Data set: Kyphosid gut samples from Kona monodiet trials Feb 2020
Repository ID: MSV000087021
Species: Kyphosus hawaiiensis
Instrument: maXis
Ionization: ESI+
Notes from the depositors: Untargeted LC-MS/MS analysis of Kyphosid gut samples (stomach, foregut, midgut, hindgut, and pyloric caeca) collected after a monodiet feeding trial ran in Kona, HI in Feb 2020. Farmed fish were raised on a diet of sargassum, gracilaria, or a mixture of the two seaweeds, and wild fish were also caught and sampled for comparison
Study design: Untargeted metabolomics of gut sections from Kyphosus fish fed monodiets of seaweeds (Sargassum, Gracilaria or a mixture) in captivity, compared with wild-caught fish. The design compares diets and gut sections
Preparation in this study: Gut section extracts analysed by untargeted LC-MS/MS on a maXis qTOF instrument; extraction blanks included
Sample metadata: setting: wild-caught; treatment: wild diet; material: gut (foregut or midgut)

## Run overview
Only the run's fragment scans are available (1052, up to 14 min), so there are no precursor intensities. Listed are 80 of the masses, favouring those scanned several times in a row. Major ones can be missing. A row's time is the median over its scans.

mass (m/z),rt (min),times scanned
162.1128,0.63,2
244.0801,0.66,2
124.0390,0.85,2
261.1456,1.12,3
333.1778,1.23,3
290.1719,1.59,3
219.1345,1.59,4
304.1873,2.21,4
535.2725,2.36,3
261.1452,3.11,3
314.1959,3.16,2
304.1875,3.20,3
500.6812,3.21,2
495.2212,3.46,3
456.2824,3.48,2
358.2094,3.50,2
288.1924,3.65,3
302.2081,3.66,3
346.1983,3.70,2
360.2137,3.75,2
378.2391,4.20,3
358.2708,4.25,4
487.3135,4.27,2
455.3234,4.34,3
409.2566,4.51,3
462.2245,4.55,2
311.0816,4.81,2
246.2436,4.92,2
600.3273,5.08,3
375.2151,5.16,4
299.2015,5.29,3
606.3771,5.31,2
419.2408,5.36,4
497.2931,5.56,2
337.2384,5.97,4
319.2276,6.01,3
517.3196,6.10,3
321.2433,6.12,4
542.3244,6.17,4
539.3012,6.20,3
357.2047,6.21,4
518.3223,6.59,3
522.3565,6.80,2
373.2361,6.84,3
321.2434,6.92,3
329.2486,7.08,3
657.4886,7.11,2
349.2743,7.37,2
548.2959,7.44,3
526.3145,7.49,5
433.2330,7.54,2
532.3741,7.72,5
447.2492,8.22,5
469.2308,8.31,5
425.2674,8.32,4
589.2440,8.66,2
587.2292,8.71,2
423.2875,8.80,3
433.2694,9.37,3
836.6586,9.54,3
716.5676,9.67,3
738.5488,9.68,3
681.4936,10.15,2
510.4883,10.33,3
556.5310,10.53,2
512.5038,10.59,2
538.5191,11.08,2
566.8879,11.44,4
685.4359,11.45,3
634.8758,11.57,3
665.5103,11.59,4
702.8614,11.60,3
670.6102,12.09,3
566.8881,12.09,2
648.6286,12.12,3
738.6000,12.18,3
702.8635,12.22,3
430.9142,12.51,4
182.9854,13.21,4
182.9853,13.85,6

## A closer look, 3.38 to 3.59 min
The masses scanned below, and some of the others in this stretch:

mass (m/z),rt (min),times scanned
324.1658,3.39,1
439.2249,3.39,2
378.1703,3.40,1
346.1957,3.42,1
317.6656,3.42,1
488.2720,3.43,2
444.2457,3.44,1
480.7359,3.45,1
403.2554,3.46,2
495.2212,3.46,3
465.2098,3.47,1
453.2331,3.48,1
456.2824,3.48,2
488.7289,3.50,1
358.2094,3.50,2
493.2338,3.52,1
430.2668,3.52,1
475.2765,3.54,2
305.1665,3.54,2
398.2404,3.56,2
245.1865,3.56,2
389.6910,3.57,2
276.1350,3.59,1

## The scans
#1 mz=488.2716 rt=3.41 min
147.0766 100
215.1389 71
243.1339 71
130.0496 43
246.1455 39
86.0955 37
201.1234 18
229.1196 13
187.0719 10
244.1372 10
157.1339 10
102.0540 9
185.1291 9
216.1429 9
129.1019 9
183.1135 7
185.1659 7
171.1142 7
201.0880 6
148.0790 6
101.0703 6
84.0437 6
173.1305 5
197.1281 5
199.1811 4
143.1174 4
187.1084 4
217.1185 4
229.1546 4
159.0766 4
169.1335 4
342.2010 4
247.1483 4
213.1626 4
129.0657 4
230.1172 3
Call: Likely formula C21H37N5O8 ([M+H]+, ion C21H38N5O8+). (p = 0.94).
Annotated peaks:
  84.0437 C4H6NO+
  86.0955 C5H12N+
  101.0703 C4H9N2O+
  102.0540 C4H8NO2+
  129.1019 C6H13N2O+
  130.0496 C5H8NO3+
  143.1174 C7H15N2O+
  147.0766 C5H11N2O3+
  157.1339 C8H17N2O+
  159.0766 C6H11N2O3+
  169.1335 C9H17N2O+
  187.0719 C7H11N2O4+
  197.1281 C10H17N2O2+
  199.1811 C11H23N2O+
  201.1234 C9H17N2O3+
  215.1389 C10H19N2O3+
  217.1185 C9H17N2O4+
  229.1196 C13H15N3O+•
  229.1546 C11H21N2O3+
  243.1339 C11H19N2O4+

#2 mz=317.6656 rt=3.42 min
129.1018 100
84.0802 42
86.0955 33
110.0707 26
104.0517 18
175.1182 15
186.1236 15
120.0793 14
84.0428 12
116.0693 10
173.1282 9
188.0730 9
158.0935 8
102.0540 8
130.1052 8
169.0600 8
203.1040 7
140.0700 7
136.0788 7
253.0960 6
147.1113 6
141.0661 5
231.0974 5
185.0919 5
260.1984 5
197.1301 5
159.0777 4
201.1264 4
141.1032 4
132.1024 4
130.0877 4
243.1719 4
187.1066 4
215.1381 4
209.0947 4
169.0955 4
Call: Fragments with one fitting formula: 116.0693 C5H10NO2+, 110.0707 C5H8N3+, 102.0540 C4H8NO2+, 86.0955 C5H12N+, 84.0802 C5H10N+.

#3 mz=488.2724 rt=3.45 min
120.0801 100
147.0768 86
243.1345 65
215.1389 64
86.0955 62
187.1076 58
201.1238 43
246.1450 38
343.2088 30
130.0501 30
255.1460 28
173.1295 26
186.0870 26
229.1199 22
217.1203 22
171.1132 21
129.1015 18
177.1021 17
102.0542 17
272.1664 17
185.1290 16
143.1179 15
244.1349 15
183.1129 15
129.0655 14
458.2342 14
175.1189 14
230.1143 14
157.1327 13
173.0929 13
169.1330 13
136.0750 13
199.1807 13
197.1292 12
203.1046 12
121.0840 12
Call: Likely formula C21H37N5O8 ([M+H]+, ion C21H38N5O8+). This scan alone may not settle the call. (p = 0.93).
Annotated peaks:
  86.0955 C5H12N+
  102.0542 C4H8NO2+
  120.0801 C8H10N+
  129.0655 C5H9N2O2+
  129.1015 C6H13N2O+
  130.0501 C5H8NO3+
  136.0750 C8H10NO+
  143.1179 C7H15N2O+
  147.0768 C5H11N2O3+
  157.1327 C8H17N2O+
  169.1330 C9H17N2O+
  171.1132 C8H15N2O2+
  175.1189 C6H15N4O2+
  177.1021 C10H13N2O+
  183.1129 C9H15N2O2+
  185.1290 C9H17N2O2+
  186.0870 C7H12N3O3+
  187.1076 C8H15N2O3+
  199.1807 C11H23N2O+
  201.1238 C9H17N2O3+
  203.1046 C11H13N3O+•
  215.1389 C10H19N2O3+
  217.1203 C12H15N3O+•
  229.1199 C13H15N3O+•
  243.1345 C11H19N2O4+
  246.1450 C10H20N3O4+
  458.2342 C20H34N4O8+•

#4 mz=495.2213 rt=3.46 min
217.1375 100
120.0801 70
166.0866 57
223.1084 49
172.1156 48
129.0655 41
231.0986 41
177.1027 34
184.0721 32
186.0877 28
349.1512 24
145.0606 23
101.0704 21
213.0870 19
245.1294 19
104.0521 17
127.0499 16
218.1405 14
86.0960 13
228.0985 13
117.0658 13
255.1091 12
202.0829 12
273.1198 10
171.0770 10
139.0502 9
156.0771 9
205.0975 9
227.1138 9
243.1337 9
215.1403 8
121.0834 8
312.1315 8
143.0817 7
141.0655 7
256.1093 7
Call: Fragments with one fitting formula: 166.0866 C9H12NO2+, 141.0655 C6H9N2O2+, 129.0655 C5H9N2O2+, 127.0499 C5H7N2O2+, 120.0801 C8H10N+, 101.0704 C4H9N2O+, 86.0960 C5H12N+.

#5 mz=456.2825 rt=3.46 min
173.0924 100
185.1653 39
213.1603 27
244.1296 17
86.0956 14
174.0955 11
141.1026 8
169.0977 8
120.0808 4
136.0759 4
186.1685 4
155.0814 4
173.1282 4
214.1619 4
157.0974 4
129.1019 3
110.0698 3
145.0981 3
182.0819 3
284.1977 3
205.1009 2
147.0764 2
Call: Composition C21H38N5O6+; not identified further. (p = 0.96). Class: Polypeptides.
Annotated peaks:
  86.0956 C5H12N+
  120.0808 C8H10N+
  136.0759 C8H10NO+
  141.1026 C7H13N2O+
  155.0814 C7H11N2O2+
  169.0977 C8H13N2O2+
  173.0924 C7H13N2O3+
  185.1653 C10H21N2O+
  213.1603 C11H21N2O2+

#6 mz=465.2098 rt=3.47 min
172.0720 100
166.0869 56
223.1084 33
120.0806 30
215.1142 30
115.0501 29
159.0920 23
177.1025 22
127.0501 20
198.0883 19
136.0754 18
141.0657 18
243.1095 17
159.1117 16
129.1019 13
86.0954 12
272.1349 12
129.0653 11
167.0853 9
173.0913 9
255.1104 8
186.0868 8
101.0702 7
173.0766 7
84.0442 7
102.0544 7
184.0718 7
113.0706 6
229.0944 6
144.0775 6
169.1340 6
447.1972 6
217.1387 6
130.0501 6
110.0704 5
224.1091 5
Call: Fragments with one fitting formula: 173.0913 C7H13N2O3+, 169.1340 C9H17N2O+, 130.0501 C5H8NO3+, 129.0653 C5H9N2O2+, 120.0806 C8H10N+, 113.0706 C5H9N2O+, 110.0704 C5H8N3+, 102.0544 C4H8NO2+, 101.0702 C4H9N2O+, 86.0954 C5H12N+, 84.0442 C4H6NO+.

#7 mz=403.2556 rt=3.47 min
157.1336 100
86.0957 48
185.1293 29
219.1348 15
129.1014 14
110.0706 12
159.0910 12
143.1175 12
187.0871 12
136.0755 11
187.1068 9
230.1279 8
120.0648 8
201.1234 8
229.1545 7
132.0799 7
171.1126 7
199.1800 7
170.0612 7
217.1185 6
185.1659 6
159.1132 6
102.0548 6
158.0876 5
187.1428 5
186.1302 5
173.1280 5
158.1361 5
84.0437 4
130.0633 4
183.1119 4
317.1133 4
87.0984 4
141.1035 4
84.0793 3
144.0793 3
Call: Likely formula C18H34N4O6 ([M+H]+, ion C18H35N4O6+). (p = 0.93). Class: Polypeptides.
Annotated peaks:
  84.0437 C4H6NO+
  86.0957 C5H12N+
  102.0548 C4H8NO2+
  110.0706 C5H8N3+
  120.0648 C4H10NO3+
  129.1014 C6H13N2O+
  132.0799 C9H10N+
  136.0755 C8H10NO+
  143.1175 C7H15N2O+
  157.1336 C8H17N2O+
  159.0910 C10H11N2+
  159.1132 C7H15N2O2+
  171.1126 C8H15N2O2+
  173.1280 C8H17N2O2+
  187.0871 C11H11N2O+
  187.1068 C8H15N2O3+
  187.1428 C9H19N2O2+
  199.1800 C11H23N2O+
  201.1234 C9H17N2O3+
  217.1185 C9H17N2O4+
  219.1348 C12H17N3O+•
  229.1545 C11H21N2O3+

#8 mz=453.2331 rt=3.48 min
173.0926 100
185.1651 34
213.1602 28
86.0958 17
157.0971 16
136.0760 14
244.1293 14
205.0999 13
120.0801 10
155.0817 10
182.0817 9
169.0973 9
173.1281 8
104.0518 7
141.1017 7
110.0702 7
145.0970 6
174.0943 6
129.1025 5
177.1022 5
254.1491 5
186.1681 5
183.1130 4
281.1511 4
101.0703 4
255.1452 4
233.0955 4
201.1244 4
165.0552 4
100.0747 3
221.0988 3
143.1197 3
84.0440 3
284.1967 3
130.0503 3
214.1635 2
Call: Fragments with one fitting formula: 136.0760 C8H10NO+, 120.0801 C8H10N+, 110.0702 C5H8N3+, 86.0958 C5H12N+.

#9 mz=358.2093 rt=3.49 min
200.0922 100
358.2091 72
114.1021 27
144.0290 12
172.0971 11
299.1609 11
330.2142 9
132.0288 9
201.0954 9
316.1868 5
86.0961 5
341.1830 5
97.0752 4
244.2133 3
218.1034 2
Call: Level 3: C15H27N5O5 | [M+H]+ | 3-[[(2S)-1-(4-carbamimidamidobutylamino)-4-methyl-1-oxopentan-2-yl]carbamoyl]oxirane-2-carboxylic acid or isomer | CC(C)CC(N=C(O)C1OC1C(=O)O)C(O)=NCCCCNC(=N)N. (Organoheterocyclic compounds > Epoxides).
Annotated peaks:
  86.0961 C5H12N+
  97.0752 C5H9N2+
  114.1021 C5H12N3+
  132.0288 C4H6NO4+
  144.0290 C5H6NO4+
  172.0971 C8H14NO3+
  200.0922 C9H14NO4+
  244.2133 C11H26N5O+
  299.1609 C14H23N2O5+ loss of CH5N3
  316.1868 C14H26N3O5+ loss of CH2N2
  330.2142 C14H28N5O4+ loss of CO
  341.1830 C15H25N4O5+ loss of NH3
  358.2091 precursor

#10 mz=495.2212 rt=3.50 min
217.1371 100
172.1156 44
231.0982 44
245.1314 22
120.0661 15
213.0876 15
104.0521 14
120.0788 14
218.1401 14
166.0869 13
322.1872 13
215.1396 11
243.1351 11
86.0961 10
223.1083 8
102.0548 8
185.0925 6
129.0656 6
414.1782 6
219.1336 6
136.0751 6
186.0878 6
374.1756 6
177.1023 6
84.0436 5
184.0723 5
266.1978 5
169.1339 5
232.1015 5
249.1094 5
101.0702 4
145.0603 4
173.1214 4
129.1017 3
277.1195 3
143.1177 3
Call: Composition C21H31N6O8+; not identified further. This scan alone may not settle the call.

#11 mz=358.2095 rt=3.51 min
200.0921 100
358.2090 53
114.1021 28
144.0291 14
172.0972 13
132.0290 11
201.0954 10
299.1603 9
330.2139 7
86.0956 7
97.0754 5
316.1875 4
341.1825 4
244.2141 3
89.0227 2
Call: Tentative: 3-[[(2S)-1-(4-carbamimidamidobutylamino)-4-methyl-1-oxopentan-2-yl]carbamoyl]oxirane-2-carboxylic acid (C15H27N5O5, [M+H]+), CC(C)CC(N=C(O)C1OC1C(=O)O)C(O)=NCCCCNC(=N)N, or a close isomer. Compound class: Organoheterocyclic compounds > Epoxides.
Annotated peaks:
  86.0956 C5H12N+
  97.0754 C5H9N2+
  114.1021 C5H12N3+
  132.0290 C4H6NO4+
  172.0972 C8H14NO3+
  200.0921 C9H14NO4+
  299.1603 C14H23N2O5+ loss of CH5N3
  316.1875 C14H26N3O5+ loss of CH2N2
  330.2139 C14H28N5O4+ loss of CO
  341.1825 C15H25N4O5+ loss of NH3
  358.2090 precursor

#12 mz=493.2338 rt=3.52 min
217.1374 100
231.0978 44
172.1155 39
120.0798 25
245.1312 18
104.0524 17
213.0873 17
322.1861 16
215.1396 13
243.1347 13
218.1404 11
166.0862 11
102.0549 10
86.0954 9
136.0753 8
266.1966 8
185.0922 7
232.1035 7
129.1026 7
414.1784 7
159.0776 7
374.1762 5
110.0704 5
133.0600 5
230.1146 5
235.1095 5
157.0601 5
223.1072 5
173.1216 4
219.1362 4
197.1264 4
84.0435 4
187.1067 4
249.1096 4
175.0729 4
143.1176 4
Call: Likely formula C20H36N4O8S ([M+H]+, ion C20H37N4O8S+). (p = 0.94).
Annotated peaks:
  84.0435 C4H6NO+
  86.0954 C5H12N+
  102.0549 C4H8NO2+
  104.0524 C4H10NS+
  110.0704 C5H8N3+
  120.0798 C8H10N+
  129.1026 C6H13N2O+
  133.0600 C4H9N2O3+
  136.0753 C8H10NO+
  157.0601 C6H9N2O3+
  166.0862 C9H12NO2+
  172.1155 C9H18NS+
  185.0922 C8H13N2O3+
  187.1067 C8H15N2O3+
  213.0873 C9H13N2O4+
  215.1396 C10H19N2O3+
  217.1374 C10H21N2OS+
  223.1072 C11H15N2O3+
  231.0978 C9H15N2O5+
  235.1095 C9H19N2O3S+
  243.1347 C11H19N2O4+
  266.1966 C12H28NO5+
  322.1861 C14H28NO7+

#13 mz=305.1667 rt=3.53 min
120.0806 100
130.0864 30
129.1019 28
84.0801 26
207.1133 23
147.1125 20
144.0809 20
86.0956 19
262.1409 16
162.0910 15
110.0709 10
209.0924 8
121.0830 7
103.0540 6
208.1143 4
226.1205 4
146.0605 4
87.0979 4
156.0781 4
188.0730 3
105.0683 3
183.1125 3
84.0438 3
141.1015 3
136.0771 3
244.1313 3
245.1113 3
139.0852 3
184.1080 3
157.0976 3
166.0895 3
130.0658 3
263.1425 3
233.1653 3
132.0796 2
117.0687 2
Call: Fragments with one fitting formula: 144.0809 C10H10N+, 120.0806 C8H10N+, 103.0540 C8H7+, 86.0956 C5H12N+, 84.0801 C5H10N+.

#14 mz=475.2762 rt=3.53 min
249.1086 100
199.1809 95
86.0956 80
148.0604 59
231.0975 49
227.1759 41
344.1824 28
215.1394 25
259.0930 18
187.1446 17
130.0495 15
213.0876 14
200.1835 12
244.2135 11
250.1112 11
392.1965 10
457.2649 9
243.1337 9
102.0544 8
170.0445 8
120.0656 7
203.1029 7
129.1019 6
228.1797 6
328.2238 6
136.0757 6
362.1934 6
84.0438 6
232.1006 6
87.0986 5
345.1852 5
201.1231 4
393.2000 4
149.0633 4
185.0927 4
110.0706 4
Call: Likely formula C21H38N4O8 ([M+H]+, ion C21H39N4O8+). (p = 0.95).
Ranked candidates for C21H38N4O8 [M+H]+:
  CCC(C)C(N)C(=O)NC(CC(C)C)C(=O)NC(C(=O)NC(CCC(=O)O)C(=O)O)C(C)O 14%
  CCC(C)C(N)C(=O)NC(C(=O)NC(C(=O)NC(CCC(=O)O)C(=O)O)C(C)O)C(C)CC (in silico) 8%
  CCC(C)C(NC(=O)C(N)CC(C)C)C(=O)NC(C(=O)NC(CCC(=O)O)C(=O)O)C(C)O (in silico) 3%
  not listed 75%
Annotated peaks:
  84.0438 C4H6NO+
  86.0956 C5H12N+
  102.0544 C4H8NO2+
  110.0706 C5H8N3+
  120.0656 C4H10NO3+
  129.1019 C6H13N2O+
  130.0495 C5H8NO3+
  136.0757 C8H10NO+
  148.0604 C5H10NO4+
  170.0445 C7H8NO4+
  185.0927 C8H13N2O3+
  187.1446 C9H19N2O2+
  199.1809 C11H23N2O+
  201.1231 C9H17N2O3+
  203.1029 C8H15N2O4+
  213.0876 C9H13N2O4+
  215.1394 C10H19N2O3+
  227.1759 C12H23N2O2+
  231.0975 C9H15N2O5+
  243.1337 C11H19N2O4+
  249.1086 C9H17N2O6+
  259.0930 C10H15N2O6+
  457.2649 C21H37N4O7+ loss of H2O

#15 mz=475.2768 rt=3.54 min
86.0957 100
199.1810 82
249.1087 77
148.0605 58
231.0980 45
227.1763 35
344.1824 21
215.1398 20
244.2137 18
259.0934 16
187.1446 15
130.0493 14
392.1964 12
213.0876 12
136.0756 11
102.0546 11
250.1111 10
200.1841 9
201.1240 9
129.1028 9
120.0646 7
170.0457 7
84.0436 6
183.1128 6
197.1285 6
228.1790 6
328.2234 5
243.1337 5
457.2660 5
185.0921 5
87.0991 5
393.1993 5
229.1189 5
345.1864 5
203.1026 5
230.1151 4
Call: Likely formula C21H38N4O8 ([M+H]+, ion C21H39N4O8+). (p = 0.95).
Ranked candidates for C21H38N4O8 [M+H]+:
  CCC(C)C(N)C(=O)NC(CC(C)C)C(=O)NC(C(=O)NC(CCC(=O)O)C(=O)O)C(C)O 14%
  CCC(C)C(N)C(=O)NC(C(=O)NC(C(=O)NC(CCC(=O)O)C(=O)O)C(C)O)C(C)CC (in silico) 8%
  CCC(C)C(NC(=O)C(N)CC(C)C)C(=O)NC(C(=O)NC(CCC(=O)O)C(=O)O)C(C)O (in silico) 3%
  not listed 75%
Annotated peaks:
  84.0436 C4H6NO+
  86.0957 C5H12N+
  102.0546 C4H8NO2+
  120.0646 C4H10NO3+
  129.1028 C6H13N2O+
  130.0493 C5H8NO3+
  136.0756 C8H10NO+
  148.0605 C5H10NO4+
  183.1128 C9H15N2O2+
  185.0921 C8H13N2O3+
  187.1446 C9H19N2O2+
  197.1285 C10H17N2O2+
  199.1810 C11H23N2O+
  203.1026 C8H15N2O4+
  213.0876 C9H13N2O4+
  215.1398 C13H17N3+•
  229.1189 C10H17N2O4+
  231.0980 C9H15N2O5+
  243.1337 C11H19N2O4+
  249.1087 C9H17N2O6+
  259.0934 C13H13N3O3+•
  457.2660 C21H37N4O7+ loss of H2O

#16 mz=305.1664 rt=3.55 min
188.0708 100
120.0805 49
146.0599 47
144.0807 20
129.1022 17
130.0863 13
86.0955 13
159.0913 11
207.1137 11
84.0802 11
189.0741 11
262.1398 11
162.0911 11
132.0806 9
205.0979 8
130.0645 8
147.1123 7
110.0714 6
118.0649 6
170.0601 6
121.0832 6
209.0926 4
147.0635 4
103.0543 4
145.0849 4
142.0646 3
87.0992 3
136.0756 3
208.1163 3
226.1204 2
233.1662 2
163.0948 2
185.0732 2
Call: Fragments with one fitting formula: 159.0913 C10H11N2+, 147.1123 C6H15N2O2+, 144.0807 C10H10N+, 132.0806 C9H10N+, 130.0645 C9H8N+, 129.1022 C6H13N2O+, 120.0805 C8H10N+, 118.0649 C8H8N+, 86.0955 C5H12N+, 84.0802 C5H10N+.

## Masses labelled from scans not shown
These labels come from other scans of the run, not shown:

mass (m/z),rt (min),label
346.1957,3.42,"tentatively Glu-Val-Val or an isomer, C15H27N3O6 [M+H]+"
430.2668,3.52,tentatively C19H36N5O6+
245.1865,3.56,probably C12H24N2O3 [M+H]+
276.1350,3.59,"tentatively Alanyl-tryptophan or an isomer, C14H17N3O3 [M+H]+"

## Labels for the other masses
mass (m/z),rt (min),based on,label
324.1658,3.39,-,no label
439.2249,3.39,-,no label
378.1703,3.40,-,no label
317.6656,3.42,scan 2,no label
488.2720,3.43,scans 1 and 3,probably C21H37N5O8 [M+H]+
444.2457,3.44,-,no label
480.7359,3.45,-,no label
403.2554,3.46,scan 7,probably C18H34N4O6 [M+H]+
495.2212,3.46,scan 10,probably C21H31N6O8+
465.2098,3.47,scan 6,no label
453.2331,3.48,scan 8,no label
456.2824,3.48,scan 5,C21H38N5O6+
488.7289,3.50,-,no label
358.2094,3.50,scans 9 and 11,"tentatively 3-[[(2S)-1-(4-carbamimidamidobutylamino)-4-methyl-1-oxopentan-2-yl]carbamoyl]oxirane-2-carboxylic acid or an isomer, C15H27N5O5 [M+H]+, usually a lab contaminant"
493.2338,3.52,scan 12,probably C20H36N4O8S [M+H]+
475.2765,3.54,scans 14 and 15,probably C21H38N4O8 [M+H]+
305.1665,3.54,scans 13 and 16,no label
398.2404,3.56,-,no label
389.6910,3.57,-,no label